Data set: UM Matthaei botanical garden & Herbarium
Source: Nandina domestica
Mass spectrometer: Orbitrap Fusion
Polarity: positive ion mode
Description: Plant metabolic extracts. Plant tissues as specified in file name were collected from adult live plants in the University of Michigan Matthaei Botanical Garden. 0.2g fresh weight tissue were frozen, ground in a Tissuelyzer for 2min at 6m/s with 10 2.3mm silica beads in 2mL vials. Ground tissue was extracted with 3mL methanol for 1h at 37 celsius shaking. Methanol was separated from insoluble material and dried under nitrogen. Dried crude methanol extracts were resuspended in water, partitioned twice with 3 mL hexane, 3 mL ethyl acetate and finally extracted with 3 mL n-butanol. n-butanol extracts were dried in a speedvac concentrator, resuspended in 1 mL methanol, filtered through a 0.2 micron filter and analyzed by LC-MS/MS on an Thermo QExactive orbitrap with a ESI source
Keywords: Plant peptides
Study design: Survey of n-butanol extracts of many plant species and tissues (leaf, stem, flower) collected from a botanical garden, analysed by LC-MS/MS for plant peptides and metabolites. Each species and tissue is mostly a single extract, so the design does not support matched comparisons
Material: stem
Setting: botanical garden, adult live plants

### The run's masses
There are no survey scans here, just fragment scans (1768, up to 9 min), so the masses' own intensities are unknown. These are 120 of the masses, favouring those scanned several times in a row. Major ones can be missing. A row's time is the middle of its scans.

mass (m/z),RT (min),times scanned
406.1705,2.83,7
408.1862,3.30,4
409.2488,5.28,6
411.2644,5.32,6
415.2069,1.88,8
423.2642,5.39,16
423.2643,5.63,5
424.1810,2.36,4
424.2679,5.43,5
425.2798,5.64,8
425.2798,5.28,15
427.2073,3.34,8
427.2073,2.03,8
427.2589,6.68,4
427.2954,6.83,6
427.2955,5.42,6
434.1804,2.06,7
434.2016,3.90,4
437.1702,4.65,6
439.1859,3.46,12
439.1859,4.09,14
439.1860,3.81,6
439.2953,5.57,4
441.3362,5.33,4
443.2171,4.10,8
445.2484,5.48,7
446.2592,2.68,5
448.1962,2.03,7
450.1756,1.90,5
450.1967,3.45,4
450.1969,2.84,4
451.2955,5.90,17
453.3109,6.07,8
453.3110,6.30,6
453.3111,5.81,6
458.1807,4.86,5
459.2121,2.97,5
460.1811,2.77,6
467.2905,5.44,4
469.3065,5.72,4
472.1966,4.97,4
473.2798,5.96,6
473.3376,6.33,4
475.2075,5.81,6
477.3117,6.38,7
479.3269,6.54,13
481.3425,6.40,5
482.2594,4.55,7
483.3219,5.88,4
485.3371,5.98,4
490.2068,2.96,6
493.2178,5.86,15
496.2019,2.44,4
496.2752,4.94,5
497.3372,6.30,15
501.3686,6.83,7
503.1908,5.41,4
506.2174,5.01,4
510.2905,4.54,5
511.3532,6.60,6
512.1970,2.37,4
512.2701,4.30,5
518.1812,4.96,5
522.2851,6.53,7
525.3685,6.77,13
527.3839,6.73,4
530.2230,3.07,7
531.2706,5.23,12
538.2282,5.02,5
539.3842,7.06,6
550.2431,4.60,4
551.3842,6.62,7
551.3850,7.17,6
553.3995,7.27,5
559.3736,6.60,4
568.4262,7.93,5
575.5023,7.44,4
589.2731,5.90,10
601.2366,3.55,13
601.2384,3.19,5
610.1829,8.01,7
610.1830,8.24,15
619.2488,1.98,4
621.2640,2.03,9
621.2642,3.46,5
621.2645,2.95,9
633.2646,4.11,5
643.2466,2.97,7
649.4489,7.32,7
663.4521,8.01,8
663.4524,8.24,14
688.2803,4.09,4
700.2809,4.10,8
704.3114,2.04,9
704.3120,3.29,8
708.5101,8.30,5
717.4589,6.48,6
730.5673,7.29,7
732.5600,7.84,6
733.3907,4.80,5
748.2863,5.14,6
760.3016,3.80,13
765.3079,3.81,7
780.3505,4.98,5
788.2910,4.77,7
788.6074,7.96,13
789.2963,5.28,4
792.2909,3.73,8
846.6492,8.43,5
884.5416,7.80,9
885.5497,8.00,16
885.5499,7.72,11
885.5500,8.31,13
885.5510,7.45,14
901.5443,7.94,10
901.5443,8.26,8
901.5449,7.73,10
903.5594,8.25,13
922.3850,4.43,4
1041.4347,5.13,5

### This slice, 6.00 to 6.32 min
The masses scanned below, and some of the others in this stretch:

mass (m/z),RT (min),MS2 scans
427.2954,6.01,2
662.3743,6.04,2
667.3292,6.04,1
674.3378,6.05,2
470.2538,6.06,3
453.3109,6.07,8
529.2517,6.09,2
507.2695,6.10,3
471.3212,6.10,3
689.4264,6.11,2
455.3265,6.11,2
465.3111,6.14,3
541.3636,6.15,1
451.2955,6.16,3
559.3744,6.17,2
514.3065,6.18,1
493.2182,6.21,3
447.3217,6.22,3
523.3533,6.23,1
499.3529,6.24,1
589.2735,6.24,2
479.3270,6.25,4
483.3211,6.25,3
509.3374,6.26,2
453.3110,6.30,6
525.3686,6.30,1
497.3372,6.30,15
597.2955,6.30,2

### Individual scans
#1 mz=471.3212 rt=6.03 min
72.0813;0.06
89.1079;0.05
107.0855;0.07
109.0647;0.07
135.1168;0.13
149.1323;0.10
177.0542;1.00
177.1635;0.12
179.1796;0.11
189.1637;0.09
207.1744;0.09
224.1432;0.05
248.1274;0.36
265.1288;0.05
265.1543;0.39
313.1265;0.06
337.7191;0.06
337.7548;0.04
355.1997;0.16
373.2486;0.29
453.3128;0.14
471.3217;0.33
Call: C28H43N2O4+; most likely C28H42N2O4 as [M+H]+. No structure assigned. (p = 0.80).
Peak assignments:
  471.3217: C28H43N2O4+ precursor
  373.2486: C22H33N2O3+
  265.1543: C14H21N2O3+
  248.1274: C14H18NO3+
  224.1432: C16H18N+
  207.1744: C14H23O+
  189.1637: C14H21+
  179.1796: C13H23+
  177.1635: C13H21+
  149.1323: C11H17+
  135.1168: C10H15+
  109.0647: C7H9O+
  107.0855: C8H11+
  89.1079: C4H13N2+
  72.0813: C4H10N+

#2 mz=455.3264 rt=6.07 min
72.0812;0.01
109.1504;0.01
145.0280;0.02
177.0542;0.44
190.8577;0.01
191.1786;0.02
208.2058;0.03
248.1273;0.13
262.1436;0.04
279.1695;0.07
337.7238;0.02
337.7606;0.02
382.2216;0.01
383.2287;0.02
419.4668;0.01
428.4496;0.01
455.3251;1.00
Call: Best ion formula, uncertain: C28H43N2O3+. (p = 0.73).
Peak assignments:
  455.3251: C28H43N2O3+ precursor
  279.1695: C15H23N2O3+
  262.1436: C15H20NO3+
  248.1273: C14H18NO3+
  208.2058: C14H26N+
  145.0280: C9H5O2+

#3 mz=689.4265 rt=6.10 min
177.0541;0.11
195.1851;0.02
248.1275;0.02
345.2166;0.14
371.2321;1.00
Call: Tentative formulas, best first: C40H57N4O6+, score 0.15.

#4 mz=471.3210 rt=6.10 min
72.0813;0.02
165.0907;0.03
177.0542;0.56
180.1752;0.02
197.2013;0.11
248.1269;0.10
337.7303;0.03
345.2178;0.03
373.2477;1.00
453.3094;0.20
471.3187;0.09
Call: C28H43N2O4+; most likely C28H42N2O4 as [M+H]+. No structure assigned. (p = 0.95).
Peak assignments:
  471.3187: C28H43N2O4+ precursor
  453.3094: C28H41N2O3+
  373.2477: C22H33N2O3+
  248.1269: C14H18NO3+
  197.2013: C12H25N2+

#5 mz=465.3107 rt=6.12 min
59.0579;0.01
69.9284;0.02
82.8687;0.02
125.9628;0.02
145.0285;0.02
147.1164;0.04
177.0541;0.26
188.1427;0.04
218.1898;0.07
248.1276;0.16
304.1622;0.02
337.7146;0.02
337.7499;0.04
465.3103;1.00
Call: Best ion formula, uncertain: C29H41N2O3+. (p = 0.80).
Peak assignments:
  465.3103: C29H41N2O3+ precursor
  248.1276: C14H18NO3+
  218.1898: C15H24N+
  188.1427: C13H18N+
  147.1164: C11H15+
  145.0285: C9H5O2+

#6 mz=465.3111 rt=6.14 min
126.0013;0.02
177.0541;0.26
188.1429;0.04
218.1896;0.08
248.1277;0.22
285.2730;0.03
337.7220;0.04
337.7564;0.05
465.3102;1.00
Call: Best ion formula, uncertain: C29H41N2O3+. (p = 0.80).
Peak assignments:
  465.3102: C29H41N2O3+ precursor
  248.1277: C14H18NO3+
  218.1896: C15H24N+
  188.1429: C13H18N+

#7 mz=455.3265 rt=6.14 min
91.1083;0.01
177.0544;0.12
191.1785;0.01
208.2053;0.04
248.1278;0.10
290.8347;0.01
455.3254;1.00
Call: Best ion formula, uncertain: C28H43N2O3+. (p = 0.73).
Peak assignments:
  455.3254: C28H43N2O3+ precursor
  248.1278: C14H18NO3+
  208.2053: C14H26N+
  191.1785: C14H23+

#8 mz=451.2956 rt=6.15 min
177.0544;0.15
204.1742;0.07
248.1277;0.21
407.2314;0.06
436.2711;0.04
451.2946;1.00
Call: Best ion formula, uncertain: C28H39N2O3+. (p = 0.65).
Peak assignments:
  451.2946: C28H39N2O3+ precursor
  436.2711: C27H36N2O3+•
  407.2314: C25H31N2O3+
  248.1277: C14H18NO3+
  204.1742: C14H22N+

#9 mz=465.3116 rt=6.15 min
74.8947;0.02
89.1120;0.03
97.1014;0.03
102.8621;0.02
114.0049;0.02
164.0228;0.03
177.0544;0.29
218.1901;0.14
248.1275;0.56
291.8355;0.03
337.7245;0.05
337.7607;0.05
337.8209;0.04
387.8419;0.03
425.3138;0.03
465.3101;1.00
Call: Best ion formula, uncertain: C29H41N2O3+. (p = 0.80).
Peak assignments:
  465.3101: C29H41N2O3+ precursor
  248.1275: C14H18NO3+
  218.1901: C15H24N+
  97.1014: C7H13+

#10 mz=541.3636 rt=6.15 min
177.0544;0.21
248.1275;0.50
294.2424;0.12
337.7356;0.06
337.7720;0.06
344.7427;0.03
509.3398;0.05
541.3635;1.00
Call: Best ion formula, uncertain: C32H49N2O5+. (p = 0.51).
Peak assignments:
  541.3635: C32H49N2O5+ precursor
  294.2424: C18H32NO2+
  248.1275: C14H18NO3+

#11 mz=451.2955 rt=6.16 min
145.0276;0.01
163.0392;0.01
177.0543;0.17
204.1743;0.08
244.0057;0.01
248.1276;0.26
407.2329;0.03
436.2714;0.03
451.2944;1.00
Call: Best ion formula, uncertain: C28H39N2O3+. (p = 0.65).
Peak assignments:
  451.2944: C28H39N2O3+ precursor
  436.2714: C27H36N2O3+•
  407.2329: C25H31N2O3+
  248.1276: C14H18NO3+
  204.1743: C14H22N+

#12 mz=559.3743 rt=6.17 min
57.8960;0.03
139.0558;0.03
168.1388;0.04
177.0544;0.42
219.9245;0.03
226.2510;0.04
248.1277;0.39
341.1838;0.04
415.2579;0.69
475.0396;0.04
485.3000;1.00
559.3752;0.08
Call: Tentative formulas, best first: C32H51N2O6+, score 0.30.

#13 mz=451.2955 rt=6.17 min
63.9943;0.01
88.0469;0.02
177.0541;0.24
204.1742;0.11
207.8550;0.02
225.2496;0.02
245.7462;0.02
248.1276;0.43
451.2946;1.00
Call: Best ion formula, uncertain: C28H39N2O3+. (p = 0.65).
Peak assignments:
  451.2946: C28H39N2O3+ precursor
  248.1276: C14H18NO3+
  204.1742: C14H22N+

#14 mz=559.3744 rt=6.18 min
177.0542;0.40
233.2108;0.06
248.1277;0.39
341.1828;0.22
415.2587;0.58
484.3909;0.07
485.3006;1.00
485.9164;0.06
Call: Tentative formulas, best first: C32H51N2O6+, score 0.39.

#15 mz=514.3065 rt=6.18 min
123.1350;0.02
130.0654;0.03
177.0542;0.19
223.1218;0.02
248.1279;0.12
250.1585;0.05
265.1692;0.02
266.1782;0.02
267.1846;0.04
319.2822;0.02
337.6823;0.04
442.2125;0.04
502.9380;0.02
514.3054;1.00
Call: Best ion formula, uncertain: C32H40N3O3+. (p = 0.81).
Peak assignments:
  514.3054: C32H40N3O3+ precursor
  442.2125: C27H28N3O3+
  267.1846: C18H23N2+
  266.1782: C18H22N2+•
  265.1692: C18H21N2+
  250.1585: C18H20N+
  248.1279: C14H18NO3+
  223.1218: C15H15N2+
  130.0654: C9H8N+

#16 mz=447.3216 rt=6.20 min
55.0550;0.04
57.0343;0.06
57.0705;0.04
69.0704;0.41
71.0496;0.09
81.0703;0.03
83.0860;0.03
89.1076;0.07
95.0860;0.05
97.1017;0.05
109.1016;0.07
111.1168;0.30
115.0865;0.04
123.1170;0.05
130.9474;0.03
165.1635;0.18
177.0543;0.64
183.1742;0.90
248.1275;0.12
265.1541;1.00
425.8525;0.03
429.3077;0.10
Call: Best ion formula, uncertain: C26H43N2O4+. (p = 0.80).
Peak assignments:
  265.1541: C14H21N2O3+
  248.1275: C14H18NO3+
  183.1742: C12H23O+
  165.1635: C12H21+
  123.1170: C9H15+
  111.1168: C8H15+
  109.1016: C8H13+
  97.1017: C7H13+
  95.0860: C7H11+
  89.1076: C4H13N2+
  71.0496: C4H7O+
  69.0704: C5H9+
  57.0343: C3H5O+

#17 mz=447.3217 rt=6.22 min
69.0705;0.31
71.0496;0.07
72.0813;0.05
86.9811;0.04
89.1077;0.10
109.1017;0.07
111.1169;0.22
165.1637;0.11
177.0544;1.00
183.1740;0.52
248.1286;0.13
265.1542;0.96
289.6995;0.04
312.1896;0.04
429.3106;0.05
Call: Best ion formula, uncertain: C26H43N2O4+. (p = 0.80).
Peak assignments:
  429.3106: C26H41N2O3+
  265.1542: C14H21N2O3+
  248.1286: C14H18NO3+
  183.1740: C12H23O+
  165.1637: C12H21+
  111.1169: C8H15+
  109.1017: C8H13+
  89.1077: C4H13N2+
  72.0813: C4H10N+
  71.0496: C4H7O+
  69.0705: C5H9+

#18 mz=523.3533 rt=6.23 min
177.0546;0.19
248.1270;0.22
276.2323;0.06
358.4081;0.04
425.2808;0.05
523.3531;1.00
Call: Best ion formula, uncertain: C32H47N2O4+. (p = 0.67).
Peak assignments:
  523.3531: C32H47N2O4+ precursor
  425.2808: C26H37N2O3+
  276.2323: C18H30NO+
  248.1270: C14H18NO3+

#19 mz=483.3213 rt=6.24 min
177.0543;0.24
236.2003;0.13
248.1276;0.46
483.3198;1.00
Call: Ion formula C29H43N2O4+; adduct and structure open. (p = 0.93).
Peak assignments:
  483.3198: C29H43N2O4+ precursor
  248.1276: C14H18NO3+
  236.2003: C15H26NO+

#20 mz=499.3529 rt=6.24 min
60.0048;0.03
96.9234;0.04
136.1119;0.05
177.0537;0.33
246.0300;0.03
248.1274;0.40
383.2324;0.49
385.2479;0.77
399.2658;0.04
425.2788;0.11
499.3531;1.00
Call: Best ion formula, uncertain: C30H47N2O4+. (p = 0.62).
Peak assignments:
  499.3531: C30H47N2O4+ precursor
  425.2788: C26H37N2O3+
  385.2479: C23H33N2O3+
  383.2324: C23H31N2O3+
  248.1274: C14H18NO3+
  136.1119: C9H14N+

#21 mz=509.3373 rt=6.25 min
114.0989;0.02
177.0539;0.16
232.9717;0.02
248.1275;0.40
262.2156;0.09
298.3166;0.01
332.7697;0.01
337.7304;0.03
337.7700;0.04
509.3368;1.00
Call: Tentative formulas, best first: C31H45N2O4+, score 0.48.

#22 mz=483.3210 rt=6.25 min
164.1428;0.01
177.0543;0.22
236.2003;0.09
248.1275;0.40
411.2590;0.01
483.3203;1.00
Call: Ion formula C29H43N2O4+; adduct and structure open. (p = 0.93).
Peak assignments:
  483.3203: C29H43N2O4+ precursor
  248.1275: C14H18NO3+
  236.2003: C15H26NO+

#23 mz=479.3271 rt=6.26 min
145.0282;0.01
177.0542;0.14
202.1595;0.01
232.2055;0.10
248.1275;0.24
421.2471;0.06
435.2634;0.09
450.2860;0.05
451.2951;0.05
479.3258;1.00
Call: Best ion formula, uncertain: C30H43N2O3+. This ion alone may not settle the call. (p = 0.79).
Peak assignments:
  479.3258: C30H43N2O3+ precursor
  451.2951: C28H39N2O3+
  450.2860: C28H38N2O3+•
  435.2634: C27H35N2O3+
  421.2471: C26H33N2O3+
  248.1275: C14H18NO3+
  232.2055: C16H26N+

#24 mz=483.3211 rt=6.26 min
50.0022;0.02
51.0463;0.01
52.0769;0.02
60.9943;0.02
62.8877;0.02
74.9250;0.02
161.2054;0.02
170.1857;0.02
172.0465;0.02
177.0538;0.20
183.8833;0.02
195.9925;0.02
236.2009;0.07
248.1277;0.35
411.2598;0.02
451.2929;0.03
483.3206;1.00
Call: Ion formula C29H43N2O4+; adduct and structure open. (p = 0.93).
Peak assignments:
  483.3206: C29H43N2O4+ precursor
  248.1277: C14H18NO3+
  236.2009: C15H26NO+
  50.0022: C3N+

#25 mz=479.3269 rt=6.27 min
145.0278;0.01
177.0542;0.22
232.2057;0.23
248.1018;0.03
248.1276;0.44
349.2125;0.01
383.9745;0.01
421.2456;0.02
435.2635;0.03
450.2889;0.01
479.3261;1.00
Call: Best ion formula, uncertain: C30H43N2O3+. This ion alone may not settle the call. (p = 0.79).
Peak assignments:
  479.3261: C30H43N2O3+ precursor
  435.2635: C27H35N2O3+
  248.1276: C14H18NO3+
  232.2057: C16H26N+

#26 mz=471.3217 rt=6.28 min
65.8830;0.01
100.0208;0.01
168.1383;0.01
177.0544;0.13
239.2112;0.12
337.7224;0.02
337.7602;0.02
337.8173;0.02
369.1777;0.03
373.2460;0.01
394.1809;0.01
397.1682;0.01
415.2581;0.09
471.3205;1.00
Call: C28H43N2O4+; most likely C28H42N2O4 as [M+H]+. No structure assigned. (p = 0.72).
Peak assignments:
  471.3205: C28H43N2O4+ precursor
  415.2581: C24H35N2O4+
  239.2112: C14H27N2O+
  168.1383: C10H18NO+

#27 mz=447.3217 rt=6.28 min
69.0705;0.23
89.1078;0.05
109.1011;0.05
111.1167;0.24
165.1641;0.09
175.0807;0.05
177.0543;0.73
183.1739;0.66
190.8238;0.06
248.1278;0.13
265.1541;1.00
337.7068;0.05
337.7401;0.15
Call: Best ion formula, uncertain: C26H43N2O4+. (p = 0.80).
Peak assignments:
  265.1541: C14H21N2O3+
  248.1278: C14H18NO3+
  183.1739: C12H23O+
  165.1641: C12H21+
  111.1167: C8H15+
  109.1011: C8H13+
  89.1078: C4H13N2+
  69.0705: C5H9+

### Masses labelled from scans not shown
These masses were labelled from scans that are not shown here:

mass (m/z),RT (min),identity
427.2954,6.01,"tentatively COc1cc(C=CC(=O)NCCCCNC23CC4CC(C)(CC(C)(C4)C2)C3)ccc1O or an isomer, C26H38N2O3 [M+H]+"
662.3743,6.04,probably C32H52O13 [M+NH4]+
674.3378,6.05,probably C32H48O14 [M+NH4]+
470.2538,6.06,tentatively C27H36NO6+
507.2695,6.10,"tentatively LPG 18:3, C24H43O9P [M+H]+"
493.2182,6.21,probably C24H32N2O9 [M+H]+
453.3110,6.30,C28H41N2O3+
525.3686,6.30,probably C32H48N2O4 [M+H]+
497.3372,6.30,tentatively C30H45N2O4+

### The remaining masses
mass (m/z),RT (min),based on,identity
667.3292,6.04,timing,probably [M+Na]+ of the molecule that gives 662.3743 (C32H52O13)
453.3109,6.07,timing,probably [M+H-H2O]+ of the molecule that gives 471.3212 (C28H42N2O4)
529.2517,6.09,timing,probably [M+Na]+ of the molecule that gives 507.2695 (tentatively LPG 18:3)
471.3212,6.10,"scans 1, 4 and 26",probably C28H42N2O4 [M+H]+
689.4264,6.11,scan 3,not assigned
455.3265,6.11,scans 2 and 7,tentatively C28H43N2O3+
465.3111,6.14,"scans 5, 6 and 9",tentatively C29H41N2O3+
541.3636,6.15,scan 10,tentatively C32H49N2O5+
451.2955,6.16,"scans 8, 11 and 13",tentatively C28H39N2O3+
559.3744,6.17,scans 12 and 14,not assigned
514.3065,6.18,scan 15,tentatively C32H40N3O3+
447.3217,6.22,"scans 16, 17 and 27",tentatively C26H43N2O4+
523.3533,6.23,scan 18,tentatively C32H47N2O4+
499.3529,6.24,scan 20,tentatively C30H47N2O4+
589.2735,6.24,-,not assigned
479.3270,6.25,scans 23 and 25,tentatively C30H43N2O3+
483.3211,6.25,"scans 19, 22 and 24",C29H43N2O4+
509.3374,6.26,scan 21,not assigned
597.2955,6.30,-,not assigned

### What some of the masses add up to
- At 6.04 min, 2 masses probably come from one molecule, C32H52O13: 662.3743 [M+NH4]+ and 667.3292 [M+Na]+.
- At 6.10 min, 2 masses probably come from one molecule, tentatively LPG 18:3 (C24H43O9P): 507.2695 [M+H]+ and 529.2517 [M+Na]+.
- At 6.10 min, 2 masses probably come from one molecule, C28H42N2O4: 471.3212 [M+H]+ and 453.3109 [M+H-H2O]+.